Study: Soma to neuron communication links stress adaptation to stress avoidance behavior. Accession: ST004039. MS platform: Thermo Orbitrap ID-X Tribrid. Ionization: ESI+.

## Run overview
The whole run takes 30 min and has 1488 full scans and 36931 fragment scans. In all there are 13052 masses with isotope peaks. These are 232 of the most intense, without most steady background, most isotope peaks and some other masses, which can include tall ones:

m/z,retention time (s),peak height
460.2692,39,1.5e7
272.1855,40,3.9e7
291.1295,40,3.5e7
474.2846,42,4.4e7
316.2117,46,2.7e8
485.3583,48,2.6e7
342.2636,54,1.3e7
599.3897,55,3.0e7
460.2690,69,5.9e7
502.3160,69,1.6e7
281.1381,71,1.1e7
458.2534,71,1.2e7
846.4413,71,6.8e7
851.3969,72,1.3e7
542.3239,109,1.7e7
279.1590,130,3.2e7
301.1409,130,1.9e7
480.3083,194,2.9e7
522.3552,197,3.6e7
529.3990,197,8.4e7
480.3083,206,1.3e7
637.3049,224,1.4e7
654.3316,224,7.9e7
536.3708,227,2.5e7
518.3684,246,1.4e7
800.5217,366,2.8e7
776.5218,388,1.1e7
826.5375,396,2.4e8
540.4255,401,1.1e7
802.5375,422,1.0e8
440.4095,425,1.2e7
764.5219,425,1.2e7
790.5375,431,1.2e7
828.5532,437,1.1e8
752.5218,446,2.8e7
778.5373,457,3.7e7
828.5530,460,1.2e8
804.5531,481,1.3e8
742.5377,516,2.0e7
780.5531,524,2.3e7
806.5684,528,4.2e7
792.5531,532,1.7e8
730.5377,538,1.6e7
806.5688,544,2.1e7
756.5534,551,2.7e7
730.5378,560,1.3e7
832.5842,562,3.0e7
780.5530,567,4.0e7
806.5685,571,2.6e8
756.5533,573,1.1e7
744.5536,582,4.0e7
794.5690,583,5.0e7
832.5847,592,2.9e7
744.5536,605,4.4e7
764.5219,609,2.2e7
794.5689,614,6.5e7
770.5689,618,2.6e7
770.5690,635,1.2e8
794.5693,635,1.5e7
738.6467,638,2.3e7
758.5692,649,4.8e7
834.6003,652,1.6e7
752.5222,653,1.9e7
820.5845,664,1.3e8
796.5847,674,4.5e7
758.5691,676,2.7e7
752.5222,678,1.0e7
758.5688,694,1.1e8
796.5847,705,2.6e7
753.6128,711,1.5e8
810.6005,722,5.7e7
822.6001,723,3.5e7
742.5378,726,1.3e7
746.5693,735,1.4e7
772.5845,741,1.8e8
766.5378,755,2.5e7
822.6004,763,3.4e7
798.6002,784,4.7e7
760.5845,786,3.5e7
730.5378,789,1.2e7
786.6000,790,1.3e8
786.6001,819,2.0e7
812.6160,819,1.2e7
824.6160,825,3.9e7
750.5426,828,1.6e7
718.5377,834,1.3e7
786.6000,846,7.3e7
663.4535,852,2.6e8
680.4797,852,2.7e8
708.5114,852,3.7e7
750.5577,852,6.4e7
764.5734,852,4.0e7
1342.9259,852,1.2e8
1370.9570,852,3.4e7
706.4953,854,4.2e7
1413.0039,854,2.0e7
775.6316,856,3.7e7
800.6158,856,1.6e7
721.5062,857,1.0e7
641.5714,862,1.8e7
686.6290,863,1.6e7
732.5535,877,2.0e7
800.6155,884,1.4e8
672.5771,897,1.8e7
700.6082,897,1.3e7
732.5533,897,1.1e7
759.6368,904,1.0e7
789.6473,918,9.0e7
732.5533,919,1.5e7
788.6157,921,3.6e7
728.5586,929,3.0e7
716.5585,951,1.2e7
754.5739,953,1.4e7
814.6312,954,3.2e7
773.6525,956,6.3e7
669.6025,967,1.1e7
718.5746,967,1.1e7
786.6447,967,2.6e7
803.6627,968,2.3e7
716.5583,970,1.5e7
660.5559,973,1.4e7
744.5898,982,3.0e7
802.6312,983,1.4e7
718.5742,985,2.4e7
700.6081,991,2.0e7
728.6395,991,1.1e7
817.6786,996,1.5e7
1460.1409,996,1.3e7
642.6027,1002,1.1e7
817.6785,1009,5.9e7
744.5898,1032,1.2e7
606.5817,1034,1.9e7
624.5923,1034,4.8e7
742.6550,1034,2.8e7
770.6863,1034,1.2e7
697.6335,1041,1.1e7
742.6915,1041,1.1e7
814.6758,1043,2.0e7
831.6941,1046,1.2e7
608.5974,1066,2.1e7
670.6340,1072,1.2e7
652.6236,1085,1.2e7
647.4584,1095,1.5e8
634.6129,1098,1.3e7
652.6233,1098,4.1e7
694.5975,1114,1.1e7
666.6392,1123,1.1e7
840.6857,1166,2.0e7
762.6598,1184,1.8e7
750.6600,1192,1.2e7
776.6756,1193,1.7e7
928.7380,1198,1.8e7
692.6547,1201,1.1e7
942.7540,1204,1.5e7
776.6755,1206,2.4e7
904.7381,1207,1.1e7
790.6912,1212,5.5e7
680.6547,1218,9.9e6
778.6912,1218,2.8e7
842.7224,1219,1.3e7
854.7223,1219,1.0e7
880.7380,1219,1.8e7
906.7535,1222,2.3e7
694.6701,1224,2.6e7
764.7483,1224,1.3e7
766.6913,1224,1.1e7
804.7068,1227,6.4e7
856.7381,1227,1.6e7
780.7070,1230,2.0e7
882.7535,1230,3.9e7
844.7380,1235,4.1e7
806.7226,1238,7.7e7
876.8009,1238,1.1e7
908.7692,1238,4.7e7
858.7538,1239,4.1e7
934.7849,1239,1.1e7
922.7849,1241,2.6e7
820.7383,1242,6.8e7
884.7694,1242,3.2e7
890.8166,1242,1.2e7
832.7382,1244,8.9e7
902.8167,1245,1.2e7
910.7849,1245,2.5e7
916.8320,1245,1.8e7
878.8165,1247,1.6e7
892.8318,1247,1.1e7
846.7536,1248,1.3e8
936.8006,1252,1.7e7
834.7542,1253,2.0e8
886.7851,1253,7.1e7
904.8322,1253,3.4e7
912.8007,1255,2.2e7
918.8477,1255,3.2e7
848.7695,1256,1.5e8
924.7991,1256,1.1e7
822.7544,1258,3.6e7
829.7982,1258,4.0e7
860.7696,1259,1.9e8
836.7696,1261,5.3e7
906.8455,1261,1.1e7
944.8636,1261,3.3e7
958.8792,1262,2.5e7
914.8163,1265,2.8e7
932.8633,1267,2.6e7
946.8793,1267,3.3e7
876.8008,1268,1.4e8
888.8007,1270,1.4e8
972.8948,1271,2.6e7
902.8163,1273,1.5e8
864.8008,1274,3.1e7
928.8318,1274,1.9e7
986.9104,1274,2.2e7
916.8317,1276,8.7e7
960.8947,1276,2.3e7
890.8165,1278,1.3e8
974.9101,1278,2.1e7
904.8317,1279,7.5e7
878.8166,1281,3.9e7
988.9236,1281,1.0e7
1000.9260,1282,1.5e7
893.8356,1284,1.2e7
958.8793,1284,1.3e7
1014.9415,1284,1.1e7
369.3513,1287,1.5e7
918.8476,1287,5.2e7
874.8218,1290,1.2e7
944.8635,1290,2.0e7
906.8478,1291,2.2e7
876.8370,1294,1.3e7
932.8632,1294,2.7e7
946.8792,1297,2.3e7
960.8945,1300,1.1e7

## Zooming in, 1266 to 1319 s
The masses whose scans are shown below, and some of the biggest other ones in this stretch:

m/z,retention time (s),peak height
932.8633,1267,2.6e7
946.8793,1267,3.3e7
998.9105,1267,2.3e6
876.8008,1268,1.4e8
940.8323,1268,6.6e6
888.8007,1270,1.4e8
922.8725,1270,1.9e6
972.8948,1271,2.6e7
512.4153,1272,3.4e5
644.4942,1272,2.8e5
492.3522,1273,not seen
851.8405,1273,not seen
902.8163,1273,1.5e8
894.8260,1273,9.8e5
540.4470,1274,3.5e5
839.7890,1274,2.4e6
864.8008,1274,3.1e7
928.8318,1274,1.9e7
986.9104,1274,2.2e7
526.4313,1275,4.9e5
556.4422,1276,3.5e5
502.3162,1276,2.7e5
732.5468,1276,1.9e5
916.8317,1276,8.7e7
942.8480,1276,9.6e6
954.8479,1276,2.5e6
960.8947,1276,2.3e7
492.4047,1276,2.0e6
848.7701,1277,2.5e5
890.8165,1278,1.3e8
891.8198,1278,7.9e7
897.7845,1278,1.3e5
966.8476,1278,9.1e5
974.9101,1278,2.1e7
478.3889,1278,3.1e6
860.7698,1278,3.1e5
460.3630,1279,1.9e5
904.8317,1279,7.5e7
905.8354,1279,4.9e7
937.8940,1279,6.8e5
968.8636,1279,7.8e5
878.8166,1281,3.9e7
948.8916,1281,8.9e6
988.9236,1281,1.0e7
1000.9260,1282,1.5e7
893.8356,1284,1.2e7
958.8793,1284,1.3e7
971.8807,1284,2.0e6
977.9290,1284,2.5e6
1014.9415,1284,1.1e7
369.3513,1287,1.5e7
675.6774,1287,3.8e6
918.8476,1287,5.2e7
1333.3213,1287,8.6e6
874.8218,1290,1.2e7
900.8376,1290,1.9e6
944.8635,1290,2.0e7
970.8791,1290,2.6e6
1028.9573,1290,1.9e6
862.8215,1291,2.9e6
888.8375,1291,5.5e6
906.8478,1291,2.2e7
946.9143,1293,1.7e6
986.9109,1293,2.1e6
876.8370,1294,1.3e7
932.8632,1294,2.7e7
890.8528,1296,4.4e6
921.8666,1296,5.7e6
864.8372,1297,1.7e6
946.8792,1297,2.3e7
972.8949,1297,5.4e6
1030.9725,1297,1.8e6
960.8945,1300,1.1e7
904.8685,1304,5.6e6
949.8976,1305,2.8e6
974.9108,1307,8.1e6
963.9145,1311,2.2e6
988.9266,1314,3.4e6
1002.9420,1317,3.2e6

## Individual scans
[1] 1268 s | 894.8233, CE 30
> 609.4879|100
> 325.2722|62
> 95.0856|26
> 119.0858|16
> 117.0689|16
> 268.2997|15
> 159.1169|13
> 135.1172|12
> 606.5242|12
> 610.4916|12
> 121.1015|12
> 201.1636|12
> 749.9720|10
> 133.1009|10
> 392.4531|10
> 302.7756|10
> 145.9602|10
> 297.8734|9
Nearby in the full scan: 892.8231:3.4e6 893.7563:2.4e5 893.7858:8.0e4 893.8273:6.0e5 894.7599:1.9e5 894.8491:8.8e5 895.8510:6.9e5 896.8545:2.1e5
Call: Fragments with one fitting formula: 159.1169 C12H15+, 133.1009 C10H13+, 119.0858 C9H11+, 95.0856 C7H11+.

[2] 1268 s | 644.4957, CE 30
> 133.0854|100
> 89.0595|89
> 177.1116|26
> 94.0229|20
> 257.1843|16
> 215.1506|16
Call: C32H70NO11+; most likely C32H66O11 as [M+NH4]+. No structure assigned. (p = 0.85). Class: Organooxygen compounds.
Chance of each structure for C32H66O11 [M+NH4]+: 0.37 CCCCCCCCCCCCOCCOCCOCCOCCOCCOCCOCCOCCOCCOCCO | 0.06 CC(C)CC(C)CC(CC(C)C)OCCOCCOCCOCCOCCOCCOCCOCCOCCOCCO | 0.04 CCCCCCCCCCC(C)OCCOCCOCCOCCOCCOCCOCCOCCOCCOCCO (in silico) | 0.53 other
Peak formulas, by exact mass: 89.0595 C4H9O2+ | 133.0854 C6H13O3+ | 177.1116 C8H17O4+

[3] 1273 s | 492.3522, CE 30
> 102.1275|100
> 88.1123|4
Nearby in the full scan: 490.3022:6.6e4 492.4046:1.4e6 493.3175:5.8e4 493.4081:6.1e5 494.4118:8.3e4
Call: Ranked ion formulas (unconfirmed): C25H50NO8+ 0.57. Fragments with one fitting formula: 102.1275 C6H16N+.

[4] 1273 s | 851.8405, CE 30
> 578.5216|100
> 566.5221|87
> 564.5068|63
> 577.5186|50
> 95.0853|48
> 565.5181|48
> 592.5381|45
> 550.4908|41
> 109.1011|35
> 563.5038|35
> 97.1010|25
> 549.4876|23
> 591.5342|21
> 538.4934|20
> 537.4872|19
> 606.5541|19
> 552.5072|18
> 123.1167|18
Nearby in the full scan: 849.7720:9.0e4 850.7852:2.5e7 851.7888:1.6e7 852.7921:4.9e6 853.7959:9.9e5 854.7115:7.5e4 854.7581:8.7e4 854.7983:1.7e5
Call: Fragments with one fitting formula: 123.1167 C9H15+, 109.1011 C8H13+, 97.1010 C7H13+, 95.0853 C7H11+.

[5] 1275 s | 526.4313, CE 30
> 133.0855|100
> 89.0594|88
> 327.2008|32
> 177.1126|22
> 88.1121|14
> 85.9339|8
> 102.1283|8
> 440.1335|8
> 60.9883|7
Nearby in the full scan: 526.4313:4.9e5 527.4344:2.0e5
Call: C27H60NO8+; most likely C27H56O8 as [M+NH4]+. No structure assigned. (p = 0.96). Class: Organooxygen compounds.
Chance of each structure for C27H56O8 [M+NH4]+: 0.19 CCCCCCCCCCCCCOCCOCCOCCOCCOCCOCCOCCO | 0.10 CCCCCCCCCCCC(C)OCCOCCOCCOCCOCCOCCOCCO (in silico) | 0.71 other
Peak formulas, by exact mass: 327.2008 C14H31O8+

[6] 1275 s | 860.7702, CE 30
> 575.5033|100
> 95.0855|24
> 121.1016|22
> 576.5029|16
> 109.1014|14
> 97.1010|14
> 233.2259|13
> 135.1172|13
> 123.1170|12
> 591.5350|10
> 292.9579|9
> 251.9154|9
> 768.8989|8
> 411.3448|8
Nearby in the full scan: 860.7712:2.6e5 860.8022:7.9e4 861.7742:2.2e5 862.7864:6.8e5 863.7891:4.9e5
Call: triacylglycerol; TG 51:3; C54H98O6; [M+NH4]+. Sum composition; the individual chains are not resolved.
Peak formulas, by exact mass: 95.0855 C7H11+ | 97.1010 C7H13+ | 109.1014 C8H13+ | 121.1016 C9H13+ | 123.1170 C9H15+ | 135.1172 C10H15+ | 233.2259 C17H29+ | 575.5033 C37H67O4+ | 591.5350 C38H71O4+

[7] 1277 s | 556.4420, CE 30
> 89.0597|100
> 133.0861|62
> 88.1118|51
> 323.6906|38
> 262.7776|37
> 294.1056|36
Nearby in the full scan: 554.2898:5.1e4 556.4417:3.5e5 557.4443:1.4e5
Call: The ion is C28H62NO9+. (p = 0.92). Class: Organooxygen compounds.
Peak formulas, by exact mass: 89.0597 C4H9O2+ | 133.0861 C6H13O3+

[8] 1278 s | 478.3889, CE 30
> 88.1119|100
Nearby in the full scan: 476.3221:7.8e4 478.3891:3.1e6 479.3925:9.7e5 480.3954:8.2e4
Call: The ion is C29H52NO4+. (p = 0.92). Class: Steroids and steroid derivatives.
Peak formulas, by exact mass: 88.1119 C5H14N+

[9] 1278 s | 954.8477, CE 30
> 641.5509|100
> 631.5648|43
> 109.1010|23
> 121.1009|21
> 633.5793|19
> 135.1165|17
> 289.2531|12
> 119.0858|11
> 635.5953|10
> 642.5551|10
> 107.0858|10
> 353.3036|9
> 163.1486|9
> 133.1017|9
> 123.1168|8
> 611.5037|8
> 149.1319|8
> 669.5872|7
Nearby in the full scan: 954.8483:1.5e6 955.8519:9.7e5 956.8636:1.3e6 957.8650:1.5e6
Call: C61H112NO6+; most likely C61H108O6 as [M+NH4]+. No structure assigned. (p = 0.99). Class: Glycerolipids.
Peak formulas, by exact mass: 107.0858 C8H11+ | 109.1010 C8H13+ | 119.0858 C9H11+ | 121.1009 C9H13+ | 123.1168 C9H15+ | 133.1017 C10H13+ | 135.1165 C10H15+ | 149.1319 C11H17+ | 163.1486 C12H19+ | 353.3036 C22H41O3+ | 611.5037 C40H67O4+ | 631.5648 C41H75O4+ | 633.5793 C41H77O4+ | 635.5953 C41H79O4+ | 641.5509 C42H73O4+

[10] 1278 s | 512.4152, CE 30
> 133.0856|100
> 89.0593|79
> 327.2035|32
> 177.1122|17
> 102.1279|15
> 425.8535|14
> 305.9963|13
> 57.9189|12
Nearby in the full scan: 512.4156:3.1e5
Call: C26H58NO8+; most likely C26H54O8 as [M+NH4]+. No structure assigned. (p = 0.94). Class: Organooxygen compounds.
Peak formulas, by exact mass: 89.0593 C4H9O2+ | 133.0856 C6H13O3+ | 177.1122 C8H17O4+

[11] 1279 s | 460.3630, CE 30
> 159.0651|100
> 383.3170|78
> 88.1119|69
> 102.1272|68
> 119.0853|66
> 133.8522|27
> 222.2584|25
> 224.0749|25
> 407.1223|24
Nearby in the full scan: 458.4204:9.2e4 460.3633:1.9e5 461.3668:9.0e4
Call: The ion is C25H50NO6+. (p = 0.96).
Peak formulas, by exact mass: 119.0853 C9H11+ | 159.0651 C7H11O4+

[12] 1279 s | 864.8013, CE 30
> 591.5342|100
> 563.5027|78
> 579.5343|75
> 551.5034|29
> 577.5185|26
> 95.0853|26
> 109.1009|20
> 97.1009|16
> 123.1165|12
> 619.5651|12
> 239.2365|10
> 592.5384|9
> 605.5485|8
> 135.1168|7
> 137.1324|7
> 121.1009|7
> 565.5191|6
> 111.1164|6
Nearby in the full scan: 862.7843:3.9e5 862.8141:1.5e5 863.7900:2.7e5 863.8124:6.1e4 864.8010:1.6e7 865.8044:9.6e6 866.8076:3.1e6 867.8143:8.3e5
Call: triacylglycerol; TG 51:1; C54H102O6; [M+NH4]+. Sum composition; the individual chains are not resolved.
Peak formulas, by exact mass: 95.0853 C7H11+ | 97.1009 C7H13+ | 109.1009 C8H13+ | 111.1164 C8H15+ | 121.1009 C9H13+ | 123.1165 C9H15+ | 135.1168 C10H15+ | 137.1324 C10H17+ | 239.2365 C16H31O+ | 551.5034 C35H67O4+ | 563.5027 C36H67O4+ | 565.5191 C36H69O4+ | 577.5185 C37H69O4+ | 579.5343 C37H71O4+ | 591.5342 C38H71O4+ | 605.5485 C39H73O4+ | 619.5651 C40H75O4+

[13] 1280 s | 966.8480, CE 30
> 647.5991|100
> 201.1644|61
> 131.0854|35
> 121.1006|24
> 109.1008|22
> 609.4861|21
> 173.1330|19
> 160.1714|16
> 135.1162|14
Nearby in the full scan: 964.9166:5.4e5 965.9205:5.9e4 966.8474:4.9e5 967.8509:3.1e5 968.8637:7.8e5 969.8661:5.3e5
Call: The ion is C62H112NO6+. (p = 0.95). Class: Glycerolipids.
Peak formulas, by exact mass: 109.1008 C8H13+ | 121.1006 C9H13+ | 131.0854 C10H11+ | 135.1162 C10H15+ | 173.1330 C13H17+ | 609.4861 C40H65O4+ | 647.5991 C45H77NO+•

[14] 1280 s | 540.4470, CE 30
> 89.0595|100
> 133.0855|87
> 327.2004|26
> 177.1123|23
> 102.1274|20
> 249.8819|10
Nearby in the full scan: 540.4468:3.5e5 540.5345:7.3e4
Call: The ion is C28H62NO8+. (p = 0.98). Class: Organooxygen compounds.
Peak formulas, by exact mass: 327.2004 C14H31O8+

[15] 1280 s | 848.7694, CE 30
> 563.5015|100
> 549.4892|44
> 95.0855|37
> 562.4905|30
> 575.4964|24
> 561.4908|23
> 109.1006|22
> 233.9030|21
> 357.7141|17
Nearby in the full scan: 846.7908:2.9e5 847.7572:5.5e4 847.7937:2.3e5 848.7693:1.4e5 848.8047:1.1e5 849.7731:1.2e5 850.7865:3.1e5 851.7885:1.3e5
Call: C53H102NO6+; most likely C53H98O6 as [M+NH4]+. No structure assigned. (p = 0.94). Class: Glycerolipids.
Peak formulas, by exact mass: 95.0855 C7H11+ | 109.1006 C8H13+ | 563.5015 C36H67O4+

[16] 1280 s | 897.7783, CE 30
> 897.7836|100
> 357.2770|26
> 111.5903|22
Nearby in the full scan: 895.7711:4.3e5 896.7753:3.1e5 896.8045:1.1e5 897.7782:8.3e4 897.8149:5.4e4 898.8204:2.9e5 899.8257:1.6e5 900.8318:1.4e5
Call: Ion formula probably C56H104NaO6+.

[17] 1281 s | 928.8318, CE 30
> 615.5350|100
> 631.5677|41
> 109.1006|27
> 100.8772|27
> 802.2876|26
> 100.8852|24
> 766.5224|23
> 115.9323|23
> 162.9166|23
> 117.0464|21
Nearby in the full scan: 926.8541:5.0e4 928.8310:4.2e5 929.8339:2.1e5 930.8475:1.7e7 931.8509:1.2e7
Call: [M+NH4]+ of TG 56:4, C59H106O6 (rule-based lipid annotation). Sum composition; the individual chains are not resolved.
Peak formulas, by exact mass: 109.1006 C8H13+ | 615.5350 C40H71O4+

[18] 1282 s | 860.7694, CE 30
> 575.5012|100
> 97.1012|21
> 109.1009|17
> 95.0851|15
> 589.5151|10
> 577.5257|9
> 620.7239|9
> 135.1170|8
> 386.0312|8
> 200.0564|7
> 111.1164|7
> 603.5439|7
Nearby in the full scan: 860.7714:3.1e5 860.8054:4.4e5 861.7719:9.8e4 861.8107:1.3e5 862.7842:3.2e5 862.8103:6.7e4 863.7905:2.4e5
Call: C54H102NO6+; most likely C54H98O6 as [M+NH4]+. No structure assigned. (p = 0.93). Class: Glycerolipids.
Peak formulas, by exact mass: 95.0851 C7H11+ | 97.1012 C7H13+ | 109.1009 C8H13+ | 111.1164 C8H15+ | 135.1170 C10H15+ | 575.5012 C37H67O4+

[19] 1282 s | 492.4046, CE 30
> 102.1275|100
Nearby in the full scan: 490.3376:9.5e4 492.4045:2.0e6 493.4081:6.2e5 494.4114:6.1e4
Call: Ion formula probably C30H54NO4+. (p = 0.65).
Peak formulas, by exact mass: 102.1275 C6H16N+

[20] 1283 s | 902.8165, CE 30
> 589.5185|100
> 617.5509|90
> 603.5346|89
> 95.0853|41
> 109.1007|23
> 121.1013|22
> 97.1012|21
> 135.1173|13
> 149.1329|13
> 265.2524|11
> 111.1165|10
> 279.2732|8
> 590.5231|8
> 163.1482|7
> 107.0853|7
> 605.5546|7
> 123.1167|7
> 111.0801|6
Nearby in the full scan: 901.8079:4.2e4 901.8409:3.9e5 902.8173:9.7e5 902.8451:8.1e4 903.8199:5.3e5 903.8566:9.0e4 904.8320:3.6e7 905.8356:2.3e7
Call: triacylglycerol; TG 54:3; C57H104O6; [M+NH4]+. Only the total of carbons and double bonds is known.
Peak formulas, by exact mass: 95.0853 C7H11+ | 97.1012 C7H13+ | 107.0853 C8H11+ | 109.1007 C8H13+ | 111.0801 C7H11O+ | 111.1165 C8H15+ | 121.1013 C9H13+ | 123.1167 C9H15+ | 135.1173 C10H15+ | 149.1329 C11H17+ | 163.1482 C12H19+ | 265.2524 C18H33O+ | 589.5185 C38H69O4+ | 603.5346 C39H71O4+ | 617.5509 C40H73O4+

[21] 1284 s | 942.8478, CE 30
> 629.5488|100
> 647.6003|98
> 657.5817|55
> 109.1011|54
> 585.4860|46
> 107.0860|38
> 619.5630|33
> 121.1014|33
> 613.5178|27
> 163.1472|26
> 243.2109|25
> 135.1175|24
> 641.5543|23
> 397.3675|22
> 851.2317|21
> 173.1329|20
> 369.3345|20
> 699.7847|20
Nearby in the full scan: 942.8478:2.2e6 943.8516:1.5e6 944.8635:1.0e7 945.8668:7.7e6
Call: C60H112NO6+; most likely C60H108O6 as [M+NH4]+. No structure assigned. (p = 0.97). Class: Glycerolipids.
Peak formulas, by exact mass: 107.0860 C8H11+ | 109.1011 C8H13+ | 121.1014 C9H13+ | 135.1175 C10H15+ | 163.1472 C12H19+ | 173.1329 C13H17+ | 243.2109 C18H27+ | 397.3675 C25H49O3+ | 585.4860 C38H65O4+ | 613.5178 C40H69O4+ | 619.5630 C40H75O4+ | 629.5488 C41H73O4+ | 657.5817 C43H77O4+

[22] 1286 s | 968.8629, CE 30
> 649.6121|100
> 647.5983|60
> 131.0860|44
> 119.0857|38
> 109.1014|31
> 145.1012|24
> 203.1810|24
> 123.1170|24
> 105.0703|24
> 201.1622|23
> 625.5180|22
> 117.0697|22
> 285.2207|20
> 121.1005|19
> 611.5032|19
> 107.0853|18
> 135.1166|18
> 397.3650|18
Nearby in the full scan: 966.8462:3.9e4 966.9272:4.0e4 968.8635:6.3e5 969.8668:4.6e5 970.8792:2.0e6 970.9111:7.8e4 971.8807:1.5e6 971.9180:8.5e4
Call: The ion is C62H114NO6+. (p = 0.99). Class: Glycerolipids.
Peak formulas, by exact mass: 105.0703 C8H9+ | 107.0853 C8H11+ | 109.1014 C8H13+ | 117.0697 C9H9+ | 119.0857 C9H11+ | 121.1005 C9H13+ | 123.1170 C9H15+ | 131.0860 C10H11+ | 135.1166 C10H15+ | 145.1012 C11H13+ | 285.2207 C20H29O+ | 611.5032 C40H67O4+ | 625.5180 C41H69O4+ | 647.5983 C45H77NO+• | 649.6121 C42H81O4+

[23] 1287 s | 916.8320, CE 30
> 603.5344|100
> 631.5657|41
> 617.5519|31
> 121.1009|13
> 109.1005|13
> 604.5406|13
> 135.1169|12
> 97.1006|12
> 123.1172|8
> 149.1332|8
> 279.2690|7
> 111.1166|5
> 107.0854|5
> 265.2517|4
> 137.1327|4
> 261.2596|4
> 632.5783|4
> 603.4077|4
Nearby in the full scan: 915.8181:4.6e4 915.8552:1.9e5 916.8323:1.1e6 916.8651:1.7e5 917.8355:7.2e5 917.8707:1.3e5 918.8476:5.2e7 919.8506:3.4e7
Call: triacylglycerol; TG 55:3; C58H106O6; [M+NH4]+. Sum composition; the individual chains are not resolved.
Peak formulas, by exact mass: 97.1006 C7H13+ | 107.0854 C8H11+ | 109.1005 C8H13+ | 111.1166 C8H15+ | 121.1009 C9H13+ | 123.1172 C9H15+ | 135.1169 C10H15+ | 137.1327 C10H17+ | 265.2517 C18H33O+ | 603.5344 C39H71O4+ | 631.5657 C41H75O4+

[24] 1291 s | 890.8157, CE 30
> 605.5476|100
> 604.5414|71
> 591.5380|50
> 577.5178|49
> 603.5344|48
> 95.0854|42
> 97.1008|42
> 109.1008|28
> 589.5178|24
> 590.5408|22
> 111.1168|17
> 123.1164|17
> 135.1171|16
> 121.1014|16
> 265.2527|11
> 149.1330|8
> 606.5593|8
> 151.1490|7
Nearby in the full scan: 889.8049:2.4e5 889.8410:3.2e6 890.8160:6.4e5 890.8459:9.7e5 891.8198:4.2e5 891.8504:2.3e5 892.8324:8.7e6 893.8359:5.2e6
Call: Ion formula probably C56H108NO6+.
Peak formulas, by exact mass: 95.0854 C7H11+ | 97.1008 C7H13+ | 109.1008 C8H13+ | 111.1168 C8H15+ | 121.1014 C9H13+ | 123.1164 C9H15+ | 135.1171 C10H15+ | 149.1330 C11H17+ | 265.2527 C18H33O+ | 577.5178 C37H69O4+ | 589.5178 C38H69O4+ | 603.5344 C39H71O4+ | 604.5414 C39H72O4+• | 605.5476 C39H73O4+

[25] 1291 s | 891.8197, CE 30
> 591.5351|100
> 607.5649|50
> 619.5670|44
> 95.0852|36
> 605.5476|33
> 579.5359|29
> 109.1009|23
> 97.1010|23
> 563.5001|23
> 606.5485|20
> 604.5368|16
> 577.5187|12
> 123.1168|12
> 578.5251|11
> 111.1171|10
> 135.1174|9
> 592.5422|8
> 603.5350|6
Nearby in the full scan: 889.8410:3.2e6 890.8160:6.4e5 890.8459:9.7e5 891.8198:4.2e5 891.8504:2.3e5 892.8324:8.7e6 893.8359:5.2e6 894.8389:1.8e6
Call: Ion formula probably C56H108NO6+.

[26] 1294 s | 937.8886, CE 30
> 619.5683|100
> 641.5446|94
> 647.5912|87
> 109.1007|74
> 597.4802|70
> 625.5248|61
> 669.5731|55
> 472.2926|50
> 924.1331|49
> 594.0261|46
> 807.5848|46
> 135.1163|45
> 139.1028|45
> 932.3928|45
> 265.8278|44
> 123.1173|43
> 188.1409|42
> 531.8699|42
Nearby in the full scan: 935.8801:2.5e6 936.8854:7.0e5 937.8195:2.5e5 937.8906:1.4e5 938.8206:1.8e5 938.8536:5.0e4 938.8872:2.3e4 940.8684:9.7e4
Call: The ion is C58H117N2O6+. This ion alone may not settle the call. The spectrum may be mixed.

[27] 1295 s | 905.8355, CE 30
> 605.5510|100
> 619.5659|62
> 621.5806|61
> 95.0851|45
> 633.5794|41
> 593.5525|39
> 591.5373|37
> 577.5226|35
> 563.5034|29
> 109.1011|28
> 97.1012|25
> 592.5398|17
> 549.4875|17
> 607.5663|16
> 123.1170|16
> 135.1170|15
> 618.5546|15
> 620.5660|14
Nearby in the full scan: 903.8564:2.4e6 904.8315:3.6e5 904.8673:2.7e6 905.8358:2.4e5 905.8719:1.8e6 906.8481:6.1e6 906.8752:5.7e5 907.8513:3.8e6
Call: The ion is C57H110NO6+. (p = 0.98) Class: Glycerolipids. The selected precursor is its M+1 isotope peak. The spectrum may be mixed.

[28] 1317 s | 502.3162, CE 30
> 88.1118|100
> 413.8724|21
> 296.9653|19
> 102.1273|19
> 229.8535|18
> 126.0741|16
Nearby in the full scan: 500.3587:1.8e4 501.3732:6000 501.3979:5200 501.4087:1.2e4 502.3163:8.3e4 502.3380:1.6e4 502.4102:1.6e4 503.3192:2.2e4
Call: Ranked ion formulas (unconfirmed): C29H44NO6+ 0.59. Fragments with one fitting formula: 102.1273 C6H16N+, 88.1118 C5H14N+.

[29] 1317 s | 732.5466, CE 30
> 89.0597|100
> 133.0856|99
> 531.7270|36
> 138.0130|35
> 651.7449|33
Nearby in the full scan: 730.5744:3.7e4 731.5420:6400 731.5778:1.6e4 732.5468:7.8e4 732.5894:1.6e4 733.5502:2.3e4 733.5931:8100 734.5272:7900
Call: C36H78NO13+; most likely C36H74O13 as [M+NH4]+. No structure assigned. (p = 0.72).
Chance of each structure for C36H74O13 [M+NH4]+: 0.26 CCCCCCCCCCCCOCCOCCOCCOCCOCCOCCOCCOCCOCCOCCOCCOCCO | 0.03 CCCCCCOCCOCCOCCOCCOCCOCCOCCOCCOCCOCCOCCOCCOCCCCCC | 0.71 other
Peak formulas, by exact mass: 89.0597 C4H9O2+ | 133.0856 C6H13O3+

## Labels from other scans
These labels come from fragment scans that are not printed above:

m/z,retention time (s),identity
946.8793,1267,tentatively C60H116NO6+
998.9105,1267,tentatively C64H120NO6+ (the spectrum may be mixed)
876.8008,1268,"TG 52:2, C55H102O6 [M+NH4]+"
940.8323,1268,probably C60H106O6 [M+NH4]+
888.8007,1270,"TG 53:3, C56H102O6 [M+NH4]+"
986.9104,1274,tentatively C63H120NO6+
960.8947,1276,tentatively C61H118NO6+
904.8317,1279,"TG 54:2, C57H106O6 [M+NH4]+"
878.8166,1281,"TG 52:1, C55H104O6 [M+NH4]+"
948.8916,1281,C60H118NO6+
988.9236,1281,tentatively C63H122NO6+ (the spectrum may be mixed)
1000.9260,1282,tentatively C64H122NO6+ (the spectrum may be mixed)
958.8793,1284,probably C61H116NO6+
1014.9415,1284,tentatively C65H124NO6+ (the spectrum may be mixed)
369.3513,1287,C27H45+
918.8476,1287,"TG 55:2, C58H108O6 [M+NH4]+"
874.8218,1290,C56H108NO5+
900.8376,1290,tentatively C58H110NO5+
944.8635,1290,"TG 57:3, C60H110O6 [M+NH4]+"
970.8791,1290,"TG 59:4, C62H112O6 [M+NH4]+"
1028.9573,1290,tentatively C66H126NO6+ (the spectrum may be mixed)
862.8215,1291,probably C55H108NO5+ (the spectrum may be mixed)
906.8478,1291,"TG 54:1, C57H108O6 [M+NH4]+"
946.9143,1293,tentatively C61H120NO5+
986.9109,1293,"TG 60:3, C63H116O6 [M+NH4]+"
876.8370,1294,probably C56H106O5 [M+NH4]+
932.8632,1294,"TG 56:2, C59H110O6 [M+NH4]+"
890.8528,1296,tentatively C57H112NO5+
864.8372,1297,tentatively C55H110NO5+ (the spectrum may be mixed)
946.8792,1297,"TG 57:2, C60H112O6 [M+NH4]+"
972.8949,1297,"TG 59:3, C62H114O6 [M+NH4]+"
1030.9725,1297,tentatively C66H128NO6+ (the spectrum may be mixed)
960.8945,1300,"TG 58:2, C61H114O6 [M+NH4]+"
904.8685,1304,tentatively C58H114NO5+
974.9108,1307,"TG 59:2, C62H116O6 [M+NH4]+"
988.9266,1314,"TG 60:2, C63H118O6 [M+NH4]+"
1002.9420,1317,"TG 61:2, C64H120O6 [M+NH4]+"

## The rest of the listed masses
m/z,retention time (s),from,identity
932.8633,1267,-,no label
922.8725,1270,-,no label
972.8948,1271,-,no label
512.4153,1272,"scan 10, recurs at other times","probably C26H54O8 [M+NH4]+ (perhaps background, or a peak's tail)"
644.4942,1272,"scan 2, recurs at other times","probably C32H66O11 [M+NH4]+ (perhaps background, or a peak's tail)"
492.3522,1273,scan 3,no label
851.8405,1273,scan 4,no label
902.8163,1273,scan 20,"TG 54:3, C57H104O6 [M+NH4]+"
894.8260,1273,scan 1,no label
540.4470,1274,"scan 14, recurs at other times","C28H62NO8+ (perhaps background, or a peak's tail)"
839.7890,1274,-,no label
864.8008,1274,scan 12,"TG 51:1, C54H102O6 [M+NH4]+"
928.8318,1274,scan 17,"TG 56:4, C59H106O6 [M+NH4]+"
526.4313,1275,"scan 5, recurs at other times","probably C27H56O8 [M+NH4]+ (perhaps background, or a peak's tail)"
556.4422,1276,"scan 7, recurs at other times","C28H62NO9+ (perhaps background, or a peak's tail)"
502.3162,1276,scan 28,no label
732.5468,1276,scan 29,probably C36H74O13 [M+NH4]+
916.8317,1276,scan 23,"TG 55:3, C58H106O6 [M+NH4]+"
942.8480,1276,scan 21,probably C60H108O6 [M+NH4]+
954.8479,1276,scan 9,probably C61H108O6 [M+NH4]+
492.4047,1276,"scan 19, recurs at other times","tentatively C30H54NO4+ (perhaps background, or a peak's tail)"
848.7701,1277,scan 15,probably C53H98O6 [M+NH4]+
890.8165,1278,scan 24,tentatively C56H108NO6+
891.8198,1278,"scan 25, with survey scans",probably an isotope peak of 890.8165
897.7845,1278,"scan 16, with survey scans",probably an isotope peak of 895.7718
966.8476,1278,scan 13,C62H112NO6+
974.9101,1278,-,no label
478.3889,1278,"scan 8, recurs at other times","C29H52NO4+ (perhaps background, or a peak's tail)"
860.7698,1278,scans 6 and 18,"TG 51:3, C54H98O6 [M+NH4]+"
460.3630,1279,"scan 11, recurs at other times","C25H50NO6+ (perhaps background, or a peak's tail)"
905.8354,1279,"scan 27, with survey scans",probably an isotope peak of 904.8317
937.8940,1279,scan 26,probably C58H117N2O6+ (the spectrum may be mixed)
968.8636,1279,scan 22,C62H114NO6+
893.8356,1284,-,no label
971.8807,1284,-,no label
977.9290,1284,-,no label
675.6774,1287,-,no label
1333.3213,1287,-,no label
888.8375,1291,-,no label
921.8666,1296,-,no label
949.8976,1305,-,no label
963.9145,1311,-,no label